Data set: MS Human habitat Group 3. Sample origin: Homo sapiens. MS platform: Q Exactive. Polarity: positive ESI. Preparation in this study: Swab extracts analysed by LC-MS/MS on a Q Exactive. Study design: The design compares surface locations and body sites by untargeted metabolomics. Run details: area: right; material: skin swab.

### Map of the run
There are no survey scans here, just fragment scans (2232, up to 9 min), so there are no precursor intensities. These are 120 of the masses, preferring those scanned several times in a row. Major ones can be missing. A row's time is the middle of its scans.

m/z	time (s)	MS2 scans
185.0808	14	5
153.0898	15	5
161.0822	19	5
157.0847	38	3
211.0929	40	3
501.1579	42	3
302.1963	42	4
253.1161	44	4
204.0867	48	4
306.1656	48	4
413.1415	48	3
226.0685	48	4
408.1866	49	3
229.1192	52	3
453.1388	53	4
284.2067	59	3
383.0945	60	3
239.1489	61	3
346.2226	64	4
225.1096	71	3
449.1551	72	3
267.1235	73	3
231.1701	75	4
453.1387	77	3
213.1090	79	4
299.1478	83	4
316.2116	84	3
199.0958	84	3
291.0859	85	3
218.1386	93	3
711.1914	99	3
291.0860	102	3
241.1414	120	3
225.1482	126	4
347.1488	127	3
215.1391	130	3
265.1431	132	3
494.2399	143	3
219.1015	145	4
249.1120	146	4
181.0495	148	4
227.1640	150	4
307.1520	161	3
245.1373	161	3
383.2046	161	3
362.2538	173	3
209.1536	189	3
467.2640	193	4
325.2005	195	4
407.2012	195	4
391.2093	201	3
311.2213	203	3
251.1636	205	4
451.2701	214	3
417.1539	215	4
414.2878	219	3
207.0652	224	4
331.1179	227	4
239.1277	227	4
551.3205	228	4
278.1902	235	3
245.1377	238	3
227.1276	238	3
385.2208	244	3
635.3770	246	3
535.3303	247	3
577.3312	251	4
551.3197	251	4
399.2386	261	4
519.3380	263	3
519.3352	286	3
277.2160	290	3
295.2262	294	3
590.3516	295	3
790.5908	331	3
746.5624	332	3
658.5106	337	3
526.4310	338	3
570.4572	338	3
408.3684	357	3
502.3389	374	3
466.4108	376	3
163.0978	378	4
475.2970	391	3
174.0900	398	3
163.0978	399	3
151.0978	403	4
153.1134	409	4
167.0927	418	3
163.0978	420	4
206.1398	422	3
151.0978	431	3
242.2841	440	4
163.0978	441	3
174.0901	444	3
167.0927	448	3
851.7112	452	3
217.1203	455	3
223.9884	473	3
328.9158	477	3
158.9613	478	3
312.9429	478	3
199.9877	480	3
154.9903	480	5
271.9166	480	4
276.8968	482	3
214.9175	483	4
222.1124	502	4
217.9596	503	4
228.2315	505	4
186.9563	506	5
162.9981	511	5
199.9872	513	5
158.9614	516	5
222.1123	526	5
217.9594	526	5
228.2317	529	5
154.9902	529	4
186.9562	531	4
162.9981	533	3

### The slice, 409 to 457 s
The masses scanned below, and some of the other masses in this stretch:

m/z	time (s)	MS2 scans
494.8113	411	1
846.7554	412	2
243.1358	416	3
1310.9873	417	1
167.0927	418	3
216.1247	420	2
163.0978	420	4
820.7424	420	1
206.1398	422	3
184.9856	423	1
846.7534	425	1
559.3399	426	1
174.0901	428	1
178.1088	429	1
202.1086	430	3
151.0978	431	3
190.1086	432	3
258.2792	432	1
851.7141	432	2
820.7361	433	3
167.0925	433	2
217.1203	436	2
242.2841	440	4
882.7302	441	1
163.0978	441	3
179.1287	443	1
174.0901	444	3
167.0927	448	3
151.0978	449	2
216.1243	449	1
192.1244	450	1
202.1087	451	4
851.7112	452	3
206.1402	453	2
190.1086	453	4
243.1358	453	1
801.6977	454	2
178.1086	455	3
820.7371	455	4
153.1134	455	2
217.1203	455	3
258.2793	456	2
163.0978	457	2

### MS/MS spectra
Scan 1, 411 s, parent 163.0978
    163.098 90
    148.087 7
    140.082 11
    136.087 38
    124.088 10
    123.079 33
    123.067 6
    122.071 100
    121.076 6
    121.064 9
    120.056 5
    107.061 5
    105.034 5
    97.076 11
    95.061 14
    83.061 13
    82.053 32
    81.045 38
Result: Ion formula C8H11N4+; adduct and structure open.
Assigned peaks:
81.045 C4H5N2+ (loss of C4H6N2)
83.061 C4H7N2+ (loss of C4H4N2)
95.061 C5H7N2+ (loss of C3H4N2)
97.076 C5H9N2+ (loss of C3H2N2)
107.061 C6H7N2+ (loss of C2H4N2)
120.056 C6H6N3+ (loss of C2H5N)
121.076 C7H9N2+ (loss of CH2N2)
122.071 C6H8N3+ (loss of C2H3N)
124.088 C6H10N3+ (loss of C2HN)
136.087 C7H10N3+ (loss of HCN)
163.098 C8H11N4+ precursor

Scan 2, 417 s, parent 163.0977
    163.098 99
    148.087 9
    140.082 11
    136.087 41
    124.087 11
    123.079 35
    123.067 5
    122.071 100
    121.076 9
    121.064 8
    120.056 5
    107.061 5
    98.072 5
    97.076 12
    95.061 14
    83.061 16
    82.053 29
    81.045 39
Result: Ion formula C8H11N4+; adduct and structure open.
Assigned peaks:
81.045 C4H5N2+ (loss of C4H6N2)
83.061 C4H7N2+ (loss of C4H4N2)
95.061 C5H7N2+ (loss of C3H4N2)
97.076 C5H9N2+ (loss of C3H2N2)
98.072 C4H8N3+ (loss of C4H3N)
107.061 C6H7N2+ (loss of C2H4N2)
120.056 C6H6N3+ (loss of C2H5N)
121.076 C7H9N2+ (loss of CH2N2)
122.071 C6H8N3+ (loss of C2H3N)
124.087 C6H10N3+ (loss of C2HN)
136.087 C7H10N3+ (loss of HCN)
163.098 C8H11N4+ precursor

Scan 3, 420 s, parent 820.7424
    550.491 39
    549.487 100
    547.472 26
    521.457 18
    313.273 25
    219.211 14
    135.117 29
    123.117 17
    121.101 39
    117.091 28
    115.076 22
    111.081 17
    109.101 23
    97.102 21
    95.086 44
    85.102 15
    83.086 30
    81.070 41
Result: Level 3: TG 48:2 | C51H94O6 | [M+NH4]+. Sum composition; the individual chains are not resolved.
Assigned peaks:
81.070 C6H9+
83.086 C6H11+
85.102 C6H13+
95.086 C7H11+
97.102 C7H13+
109.101 C8H13+
111.081 C7H11O+
115.076 C6H11O2+
117.091 C6H13O2+
123.117 C9H15+
135.117 C10H15+
219.211 C16H27+
313.273 C19H37O3+
521.457 C33H61O4+
547.472 C35H63O4+
549.487 C35H65O4+

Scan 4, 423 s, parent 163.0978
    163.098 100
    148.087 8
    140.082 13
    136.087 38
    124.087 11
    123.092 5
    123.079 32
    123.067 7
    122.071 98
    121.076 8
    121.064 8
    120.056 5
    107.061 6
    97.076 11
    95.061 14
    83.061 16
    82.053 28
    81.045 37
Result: Ion formula C8H11N4+; adduct and structure open.
Assigned peaks:
81.045 C4H5N2+ (loss of C4H6N2)
83.061 C4H7N2+ (loss of C4H4N2)
95.061 C5H7N2+ (loss of C3H4N2)
97.076 C5H9N2+ (loss of C3H2N2)
107.061 C6H7N2+ (loss of C2H4N2)
120.056 C6H6N3+ (loss of C2H5N)
121.076 C7H9N2+ (loss of CH2N2)
122.071 C6H8N3+ (loss of C2H3N)
124.087 C6H10N3+ (loss of C2HN)
136.087 C7H10N3+ (loss of HCN)
163.098 C8H11N4+ precursor

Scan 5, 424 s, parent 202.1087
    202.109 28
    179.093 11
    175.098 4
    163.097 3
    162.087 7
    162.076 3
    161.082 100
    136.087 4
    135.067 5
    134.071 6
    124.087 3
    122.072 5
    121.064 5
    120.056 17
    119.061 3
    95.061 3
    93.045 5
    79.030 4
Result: Ion formula C10H12N5+; adduct and structure open.
Assigned peaks:
79.030 C4H3N2+
93.045 C5H5N2+
120.056 C6H6N3+ (loss of C4H6N2)
122.072 C6H8N3+ (loss of C4H4N2)
134.071 C7H8N3+ (loss of C3H4N2)
136.087 C7H10N3+ (loss of C3H2N2)
161.082 C8H9N4+ (loss of C2H3N)
175.098 C9H11N4+ (loss of HCN)
202.109 C10H12N5+ precursor

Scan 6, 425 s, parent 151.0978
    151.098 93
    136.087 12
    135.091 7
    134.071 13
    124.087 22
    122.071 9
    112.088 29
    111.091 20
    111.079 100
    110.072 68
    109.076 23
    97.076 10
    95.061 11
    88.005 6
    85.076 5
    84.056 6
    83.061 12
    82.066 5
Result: Ion formula C7H11N4+; adduct and structure open.
Assigned peaks:
82.066 C5H8N+ (loss of C2H3N3)
83.061 C4H7N2+ (loss of C3H4N2)
84.056 C3H6N3+ (loss of C4H5N)
85.076 C4H9N2+ (loss of C3H2N2)
95.061 C5H7N2+ (loss of C2H4N2)
97.076 C5H9N2+ (loss of C2H2N2)
109.076 C6H9N2+ (loss of CH2N2)
110.072 C5H8N3+ (loss of C2H3N)
111.091 C6H11N2+ (loss of CN2)
112.088 C5H10N3+ (loss of C2HN)
122.071 C6H8N3+ (loss of CH3N)
124.087 C6H10N3+ (loss of HCN)
134.071 C7H8N3+ (loss of NH3)
151.098 C7H11N4+ precursor

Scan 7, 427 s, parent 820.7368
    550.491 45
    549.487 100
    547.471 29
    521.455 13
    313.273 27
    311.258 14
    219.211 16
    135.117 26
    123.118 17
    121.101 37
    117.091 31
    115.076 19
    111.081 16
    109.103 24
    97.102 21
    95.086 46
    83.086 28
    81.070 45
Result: Lipid: TG 48:2 (C51H94O6, [M+NH4]+). Sum composition; the individual chains are not resolved.
Assigned peaks:
81.070 C6H9+
83.086 C6H11+
95.086 C7H11+
97.102 C7H13+
111.081 C7H11O+
115.076 C6H11O2+
117.091 C6H13O2+
135.117 C10H15+
219.211 C16H27+
311.258 C19H35O3+
313.273 C19H37O3+
547.471 C35H63O4+
549.487 C35H65O4+

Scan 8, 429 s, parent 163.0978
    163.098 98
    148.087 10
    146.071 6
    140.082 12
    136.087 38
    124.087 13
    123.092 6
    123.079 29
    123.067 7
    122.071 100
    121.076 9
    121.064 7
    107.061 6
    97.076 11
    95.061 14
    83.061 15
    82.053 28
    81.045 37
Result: Ion formula C8H11N4+; adduct and structure open.
Assigned peaks:
81.045 C4H5N2+ (loss of C4H6N2)
83.061 C4H7N2+ (loss of C4H4N2)
95.061 C5H7N2+ (loss of C3H4N2)
97.076 C5H9N2+ (loss of C3H2N2)
107.061 C6H7N2+ (loss of C2H4N2)
121.076 C7H9N2+ (loss of CH2N2)
122.071 C6H8N3+ (loss of C2H3N)
124.087 C6H10N3+ (loss of C2HN)
136.087 C7H10N3+ (loss of HCN)
146.071 C8H8N3+ (loss of NH3)
163.098 C8H11N4+ precursor

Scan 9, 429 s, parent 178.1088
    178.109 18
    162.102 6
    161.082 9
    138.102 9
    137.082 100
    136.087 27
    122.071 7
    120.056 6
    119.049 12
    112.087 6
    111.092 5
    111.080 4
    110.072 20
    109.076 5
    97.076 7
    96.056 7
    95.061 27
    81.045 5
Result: Ion formula C8H12N5+; adduct and structure open.
Assigned peaks:
81.045 C4H5N2+ (loss of C4H7N3)
95.061 C5H7N2+ (loss of C3H5N3)
96.056 C4H6N3+ (loss of C4H6N2)
97.076 C5H9N2+ (loss of C3H3N3)
109.076 C6H9N2+ (loss of C2H3N3)
110.072 C5H8N3+ (loss of C3H4N2)
111.092 C6H11N2+ (loss of C2HN3)
112.087 C5H10N3+ (loss of C3H2N2)
120.056 C6H6N3+ (loss of C2H6N2)
122.071 C6H8N3+ (loss of C2H4N2)
136.087 C7H10N3+ (loss of CH2N2)
137.082 C6H9N4+ (loss of C2H3N)
138.102 C7H12N3+ (loss of CN2)
161.082 C8H9N4+ (loss of NH3)
178.109 C8H12N5+ precursor

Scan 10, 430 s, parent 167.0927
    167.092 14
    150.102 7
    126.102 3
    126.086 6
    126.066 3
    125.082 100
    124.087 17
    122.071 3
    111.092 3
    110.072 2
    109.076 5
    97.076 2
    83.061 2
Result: C7H11N4O+; most likely C7H10N4O as [M+H]+. No structure assigned. Likely class: Organonitrogen compounds.
Structure candidates for C7H10N4O [M+H]+, most likely first:
6% CC(=O)Nc1nc(C)nc(C)n1 (in silico)
5% CC(=O)Nc1nnc(C)c(C)n1 (in silico)
4% N-[6-(methylamino)pyrimidin-4-yl]acetamide, CNc1cc(NC(C)=O)ncn1
85% something else
Assigned peaks:
109.076 C6H9N2+ (loss of CH2N2O)
124.087 C6H10N3+ (loss of HNCO)
125.082 C5H9N4+ (loss of C2H2O)
167.092 C7H11N4O+ precursor

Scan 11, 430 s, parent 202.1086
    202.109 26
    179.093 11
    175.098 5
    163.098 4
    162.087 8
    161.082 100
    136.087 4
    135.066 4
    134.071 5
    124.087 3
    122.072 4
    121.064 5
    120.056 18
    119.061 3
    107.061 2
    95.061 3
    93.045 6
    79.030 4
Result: Ion formula C10H12N5+; adduct and structure open.
Assigned peaks:
79.030 C4H3N2+
93.045 C5H5N2+
120.056 C6H6N3+ (loss of C4H6N2)
134.071 C7H8N3+ (loss of C3H4N2)
136.087 C7H10N3+ (loss of C3H2N2)
161.082 C8H9N4+ (loss of C2H3N)
163.098 C8H11N4+ (loss of C2HN)
175.098 C9H11N4+ (loss of HCN)
202.109 C10H12N5+ precursor

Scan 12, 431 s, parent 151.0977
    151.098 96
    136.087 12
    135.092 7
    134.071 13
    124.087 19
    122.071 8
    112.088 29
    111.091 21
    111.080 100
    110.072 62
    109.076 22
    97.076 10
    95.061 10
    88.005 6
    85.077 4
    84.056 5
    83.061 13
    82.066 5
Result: Ion formula C7H11N4+; adduct and structure open.
Assigned peaks:
82.066 C5H8N+ (loss of C2H3N3)
83.061 C4H7N2+ (loss of C3H4N2)
84.056 C3H6N3+ (loss of C4H5N)
85.077 C4H9N2+ (loss of C3H2N2)
95.061 C5H7N2+ (loss of C2H4N2)
97.076 C5H9N2+ (loss of C2H2N2)
109.076 C6H9N2+ (loss of CH2N2)
110.072 C5H8N3+ (loss of C2H3N)
111.091 C6H11N2+ (loss of CN2)
112.088 C5H10N3+ (loss of C2HN)
122.071 C6H8N3+ (loss of CH3N)
124.087 C6H10N3+ (loss of HCN)
134.071 C7H8N3+ (loss of NH3)
151.098 C7H11N4+ precursor

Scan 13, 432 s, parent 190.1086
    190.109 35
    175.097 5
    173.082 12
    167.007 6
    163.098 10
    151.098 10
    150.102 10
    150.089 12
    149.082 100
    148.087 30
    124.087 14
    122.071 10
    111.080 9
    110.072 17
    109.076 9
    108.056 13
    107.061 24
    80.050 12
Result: Ion formula C9H12N5+; adduct and structure open.
Assigned peaks:
80.050 C5H6N+
107.061 C6H7N2+ (loss of C3H5N3)
108.056 C5H6N3+ (loss of C4H6N2)
109.076 C6H9N2+ (loss of C3H3N3)
110.072 C5H8N3+ (loss of C4H4N2)
122.071 C6H8N3+ (loss of C3H4N2)
124.087 C6H10N3+ (loss of C3H2N2)
148.087 C8H10N3+ (loss of CH2N2)
149.082 C7H9N4+ (loss of C2H3N)
150.102 C8H12N3+ (loss of CN2)
151.098 C7H11N4+ (loss of C2HN)
163.098 C8H11N4+ (loss of HCN)
173.082 C9H9N4+ (loss of NH3)
190.109 C9H12N5+ precursor

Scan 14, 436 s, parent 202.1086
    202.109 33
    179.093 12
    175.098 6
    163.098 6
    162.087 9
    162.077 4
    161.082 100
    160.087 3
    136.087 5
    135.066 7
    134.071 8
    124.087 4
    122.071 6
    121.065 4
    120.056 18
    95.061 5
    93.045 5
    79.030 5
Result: Ion formula C10H12N5+; adduct and structure open.
Assigned peaks:
79.030 C4H3N2+
93.045 C5H5N2+
95.061 C5H7N2+
120.056 C6H6N3+ (loss of C4H6N2)
122.071 C6H8N3+ (loss of C4H4N2)
134.071 C7H8N3+ (loss of C3H4N2)
136.087 C7H10N3+ (loss of C3H2N2)
161.082 C8H9N4+ (loss of C2H3N)
162.077 C7H8N5+ (loss of C3H4)
163.098 C8H11N4+ (loss of C2HN)
175.098 C9H11N4+ (loss of HCN)
202.109 C10H12N5+ precursor

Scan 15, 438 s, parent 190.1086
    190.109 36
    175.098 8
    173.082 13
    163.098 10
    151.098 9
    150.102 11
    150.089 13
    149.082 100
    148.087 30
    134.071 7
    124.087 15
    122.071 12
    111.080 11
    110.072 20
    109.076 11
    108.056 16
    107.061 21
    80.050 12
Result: Ion formula C9H12N5+; adduct and structure open.
Assigned peaks:
80.050 C5H6N+
107.061 C6H7N2+ (loss of C3H5N3)
108.056 C5H6N3+ (loss of C4H6N2)
109.076 C6H9N2+ (loss of C3H3N3)
110.072 C5H8N3+ (loss of C4H4N2)
122.071 C6H8N3+ (loss of C3H4N2)
124.087 C6H10N3+ (loss of C3H2N2)
134.071 C7H8N3+ (loss of C2H4N2)
148.087 C8H10N3+ (loss of CH2N2)
149.082 C7H9N4+ (loss of C2H3N)
150.102 C8H12N3+ (loss of CN2)
151.098 C7H11N4+ (loss of C2HN)
163.098 C8H11N4+ (loss of HCN)
173.082 C9H9N4+ (loss of NH3)
190.109 C9H12N5+ precursor

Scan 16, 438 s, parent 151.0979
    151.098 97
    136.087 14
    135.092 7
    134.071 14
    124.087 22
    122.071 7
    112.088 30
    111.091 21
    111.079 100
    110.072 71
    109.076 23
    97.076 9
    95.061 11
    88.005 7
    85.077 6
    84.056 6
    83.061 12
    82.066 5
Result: Ion formula C7H11N4+; adduct and structure open.
Assigned peaks:
82.066 C5H8N+ (loss of C2H3N3)
83.061 C4H7N2+ (loss of C3H4N2)
84.056 C3H6N3+ (loss of C4H5N)
85.077 C4H9N2+ (loss of C3H2N2)
95.061 C5H7N2+ (loss of C2H4N2)
97.076 C5H9N2+ (loss of C2H2N2)
109.076 C6H9N2+ (loss of CH2N2)
110.072 C5H8N3+ (loss of C2H3N)
111.091 C6H11N2+ (loss of CN2)
112.088 C5H10N3+ (loss of C2HN)
122.071 C6H8N3+ (loss of CH3N)
124.087 C6H10N3+ (loss of HCN)
134.071 C7H8N3+ (loss of NH3)
151.098 C7H11N4+ precursor

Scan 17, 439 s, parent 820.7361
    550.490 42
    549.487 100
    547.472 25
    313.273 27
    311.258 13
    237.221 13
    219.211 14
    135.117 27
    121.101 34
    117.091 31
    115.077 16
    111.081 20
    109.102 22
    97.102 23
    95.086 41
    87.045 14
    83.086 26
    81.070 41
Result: Lipid: TG 48:2 (C51H94O6, [M+NH4]+).
Assigned peaks:
81.070 C6H9+
83.086 C6H11+
87.045 C4H7O2+
95.086 C7H11+
97.102 C7H13+
109.102 C8H13+
111.081 C7H11O+
117.091 C6H13O2+
135.117 C10H15+
219.211 C16H27+
237.221 C16H29O+
311.258 C19H35O3+
313.273 C19H37O3+
547.472 C35H63O4+
549.487 C35H65O4+

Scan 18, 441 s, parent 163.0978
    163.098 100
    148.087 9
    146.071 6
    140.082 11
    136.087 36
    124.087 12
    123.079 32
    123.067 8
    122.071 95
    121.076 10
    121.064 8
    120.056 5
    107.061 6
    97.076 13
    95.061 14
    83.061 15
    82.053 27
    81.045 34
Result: Ion formula C8H11N4+; adduct and structure open.
Assigned peaks:
81.045 C4H5N2+ (loss of C4H6N2)
83.061 C4H7N2+ (loss of C4H4N2)
95.061 C5H7N2+ (loss of C3H4N2)
97.076 C5H9N2+ (loss of C3H2N2)
107.061 C6H7N2+ (loss of C2H4N2)
120.056 C6H6N3+ (loss of C2H5N)
121.076 C7H9N2+ (loss of CH2N2)
122.071 C6H8N3+ (loss of C2H3N)
124.087 C6H10N3+ (loss of C2HN)
136.087 C7H10N3+ (loss of HCN)
146.071 C8H8N3+ (loss of NH3)
163.098 C8H11N4+ precursor

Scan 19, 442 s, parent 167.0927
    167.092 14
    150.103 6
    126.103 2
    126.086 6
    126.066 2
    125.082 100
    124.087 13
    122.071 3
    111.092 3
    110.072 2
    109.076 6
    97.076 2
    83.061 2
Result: C7H11N4O+; most likely C7H10N4O as [M+H]+. No structure assigned.
Structure candidates for C7H10N4O [M+H]+, most likely first:
6% CC(=O)Nc1nc(C)nc(C)n1 (in silico)
5% CC(=O)Nc1nnc(C)c(C)n1 (in silico)
4% N-[6-(methylamino)pyrimidin-4-yl]acetamide, CNc1cc(NC(C)=O)ncn1
85% something else
Assigned peaks:
109.076 C6H9N2+ (loss of CH2N2O)
124.087 C6H10N3+ (loss of HNCO)
125.082 C5H9N4+ (loss of C2H2O)
167.092 C7H11N4O+ precursor

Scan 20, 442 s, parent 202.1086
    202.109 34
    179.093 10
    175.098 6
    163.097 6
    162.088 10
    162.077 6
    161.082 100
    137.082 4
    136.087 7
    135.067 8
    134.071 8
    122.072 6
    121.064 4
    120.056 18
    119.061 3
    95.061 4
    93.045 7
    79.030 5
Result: Ion formula C10H12N5+; adduct and structure open.
Assigned peaks:
79.030 C4H3N2+
93.045 C5H5N2+
95.061 C5H7N2+
120.056 C6H6N3+ (loss of C4H6N2)
122.072 C6H8N3+ (loss of C4H4N2)
134.071 C7H8N3+ (loss of C3H4N2)
136.087 C7H10N3+ (loss of C3H2N2)
161.082 C8H9N4+ (loss of C2H3N)
162.077 C7H8N5+ (loss of C3H4)
163.097 C8H11N4+ (loss of C2HN)
175.098 C9H11N4+ (loss of HCN)
202.109 C10H12N5+ precursor

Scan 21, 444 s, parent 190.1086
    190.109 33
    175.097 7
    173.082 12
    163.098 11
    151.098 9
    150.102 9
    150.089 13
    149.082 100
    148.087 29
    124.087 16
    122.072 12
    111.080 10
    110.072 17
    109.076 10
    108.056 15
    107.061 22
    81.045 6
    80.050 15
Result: Ion formula C9H12N5+; adduct and structure open.
Assigned peaks:
80.050 C5H6N+
81.045 C4H5N2+
107.061 C6H7N2+ (loss of C3H5N3)
108.056 C5H6N3+ (loss of C4H6N2)
109.076 C6H9N2+ (loss of C3H3N3)
110.072 C5H8N3+ (loss of C4H4N2)
122.072 C6H8N3+ (loss of C3H4N2)
124.087 C6H10N3+ (loss of C3H2N2)
148.087 C8H10N3+ (loss of CH2N2)
149.082 C7H9N4+ (loss of C2H3N)
150.102 C8H12N3+ (loss of CN2)
151.098 C7H11N4+ (loss of C2HN)
163.098 C8H11N4+ (loss of HCN)
173.082 C9H9N4+ (loss of NH3)
190.109 C9H12N5+ precursor

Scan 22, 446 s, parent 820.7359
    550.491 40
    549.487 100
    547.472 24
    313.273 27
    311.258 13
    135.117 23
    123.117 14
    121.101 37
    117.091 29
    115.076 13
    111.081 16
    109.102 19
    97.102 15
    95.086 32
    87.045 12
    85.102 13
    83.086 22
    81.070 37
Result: [M+NH4]+ of TG 48:2, C51H94O6 (rule-based lipid annotation). Sum composition; the individual chains are not resolved.
Assigned peaks:
81.070 C6H9+
83.086 C6H11+
85.102 C6H13+
87.045 C4H7O2+
95.086 C7H11+
97.102 C7H13+
109.102 C8H13+
111.081 C7H11O+
115.076 C6H11O2+
117.091 C6H13O2+
123.117 C9H15+
135.117 C10H15+
311.258 C19H35O3+
313.273 C19H37O3+
547.472 C35H63O4+
549.487 C35H65O4+

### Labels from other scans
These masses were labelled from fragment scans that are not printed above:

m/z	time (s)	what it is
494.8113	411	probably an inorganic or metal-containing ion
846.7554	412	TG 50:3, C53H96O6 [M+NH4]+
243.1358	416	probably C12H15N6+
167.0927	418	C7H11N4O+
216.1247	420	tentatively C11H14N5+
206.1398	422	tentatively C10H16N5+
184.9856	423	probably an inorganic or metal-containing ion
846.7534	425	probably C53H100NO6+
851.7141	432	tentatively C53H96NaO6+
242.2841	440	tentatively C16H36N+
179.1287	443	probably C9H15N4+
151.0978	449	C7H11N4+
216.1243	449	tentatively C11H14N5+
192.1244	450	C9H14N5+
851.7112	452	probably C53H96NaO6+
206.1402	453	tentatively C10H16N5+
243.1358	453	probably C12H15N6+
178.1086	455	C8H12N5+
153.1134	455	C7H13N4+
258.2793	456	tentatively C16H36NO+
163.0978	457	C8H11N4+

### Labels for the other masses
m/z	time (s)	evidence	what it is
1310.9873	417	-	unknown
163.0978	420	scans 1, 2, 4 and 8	C8H11N4+
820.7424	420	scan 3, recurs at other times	TG 48:2, C51H94O6 [M+NH4]+ (perhaps background, or a peak's tail)
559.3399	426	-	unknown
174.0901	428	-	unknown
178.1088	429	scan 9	C8H12N5+
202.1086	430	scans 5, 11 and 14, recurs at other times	C10H12N5+ (perhaps background, or a peak's tail)
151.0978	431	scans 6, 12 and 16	C7H11N4+
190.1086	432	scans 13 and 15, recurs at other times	C9H12N5+ (perhaps background, or a peak's tail)
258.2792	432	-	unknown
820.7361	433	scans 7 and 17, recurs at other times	TG 48:2, C51H94O6 [M+NH4]+ (perhaps background, or a peak's tail)
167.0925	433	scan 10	probably C7H10N4O [M+H]+
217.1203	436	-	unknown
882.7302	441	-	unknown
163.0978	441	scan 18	C8H11N4+
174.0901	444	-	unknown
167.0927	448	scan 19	probably C7H10N4O [M+H]+
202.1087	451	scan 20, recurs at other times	C10H12N5+ (perhaps background, or a peak's tail)
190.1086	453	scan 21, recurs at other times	C9H12N5+ (perhaps background, or a peak's tail)
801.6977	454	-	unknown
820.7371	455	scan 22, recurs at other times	TG 48:2, C51H94O6 [M+NH4]+ (perhaps background, or a peak's tail)
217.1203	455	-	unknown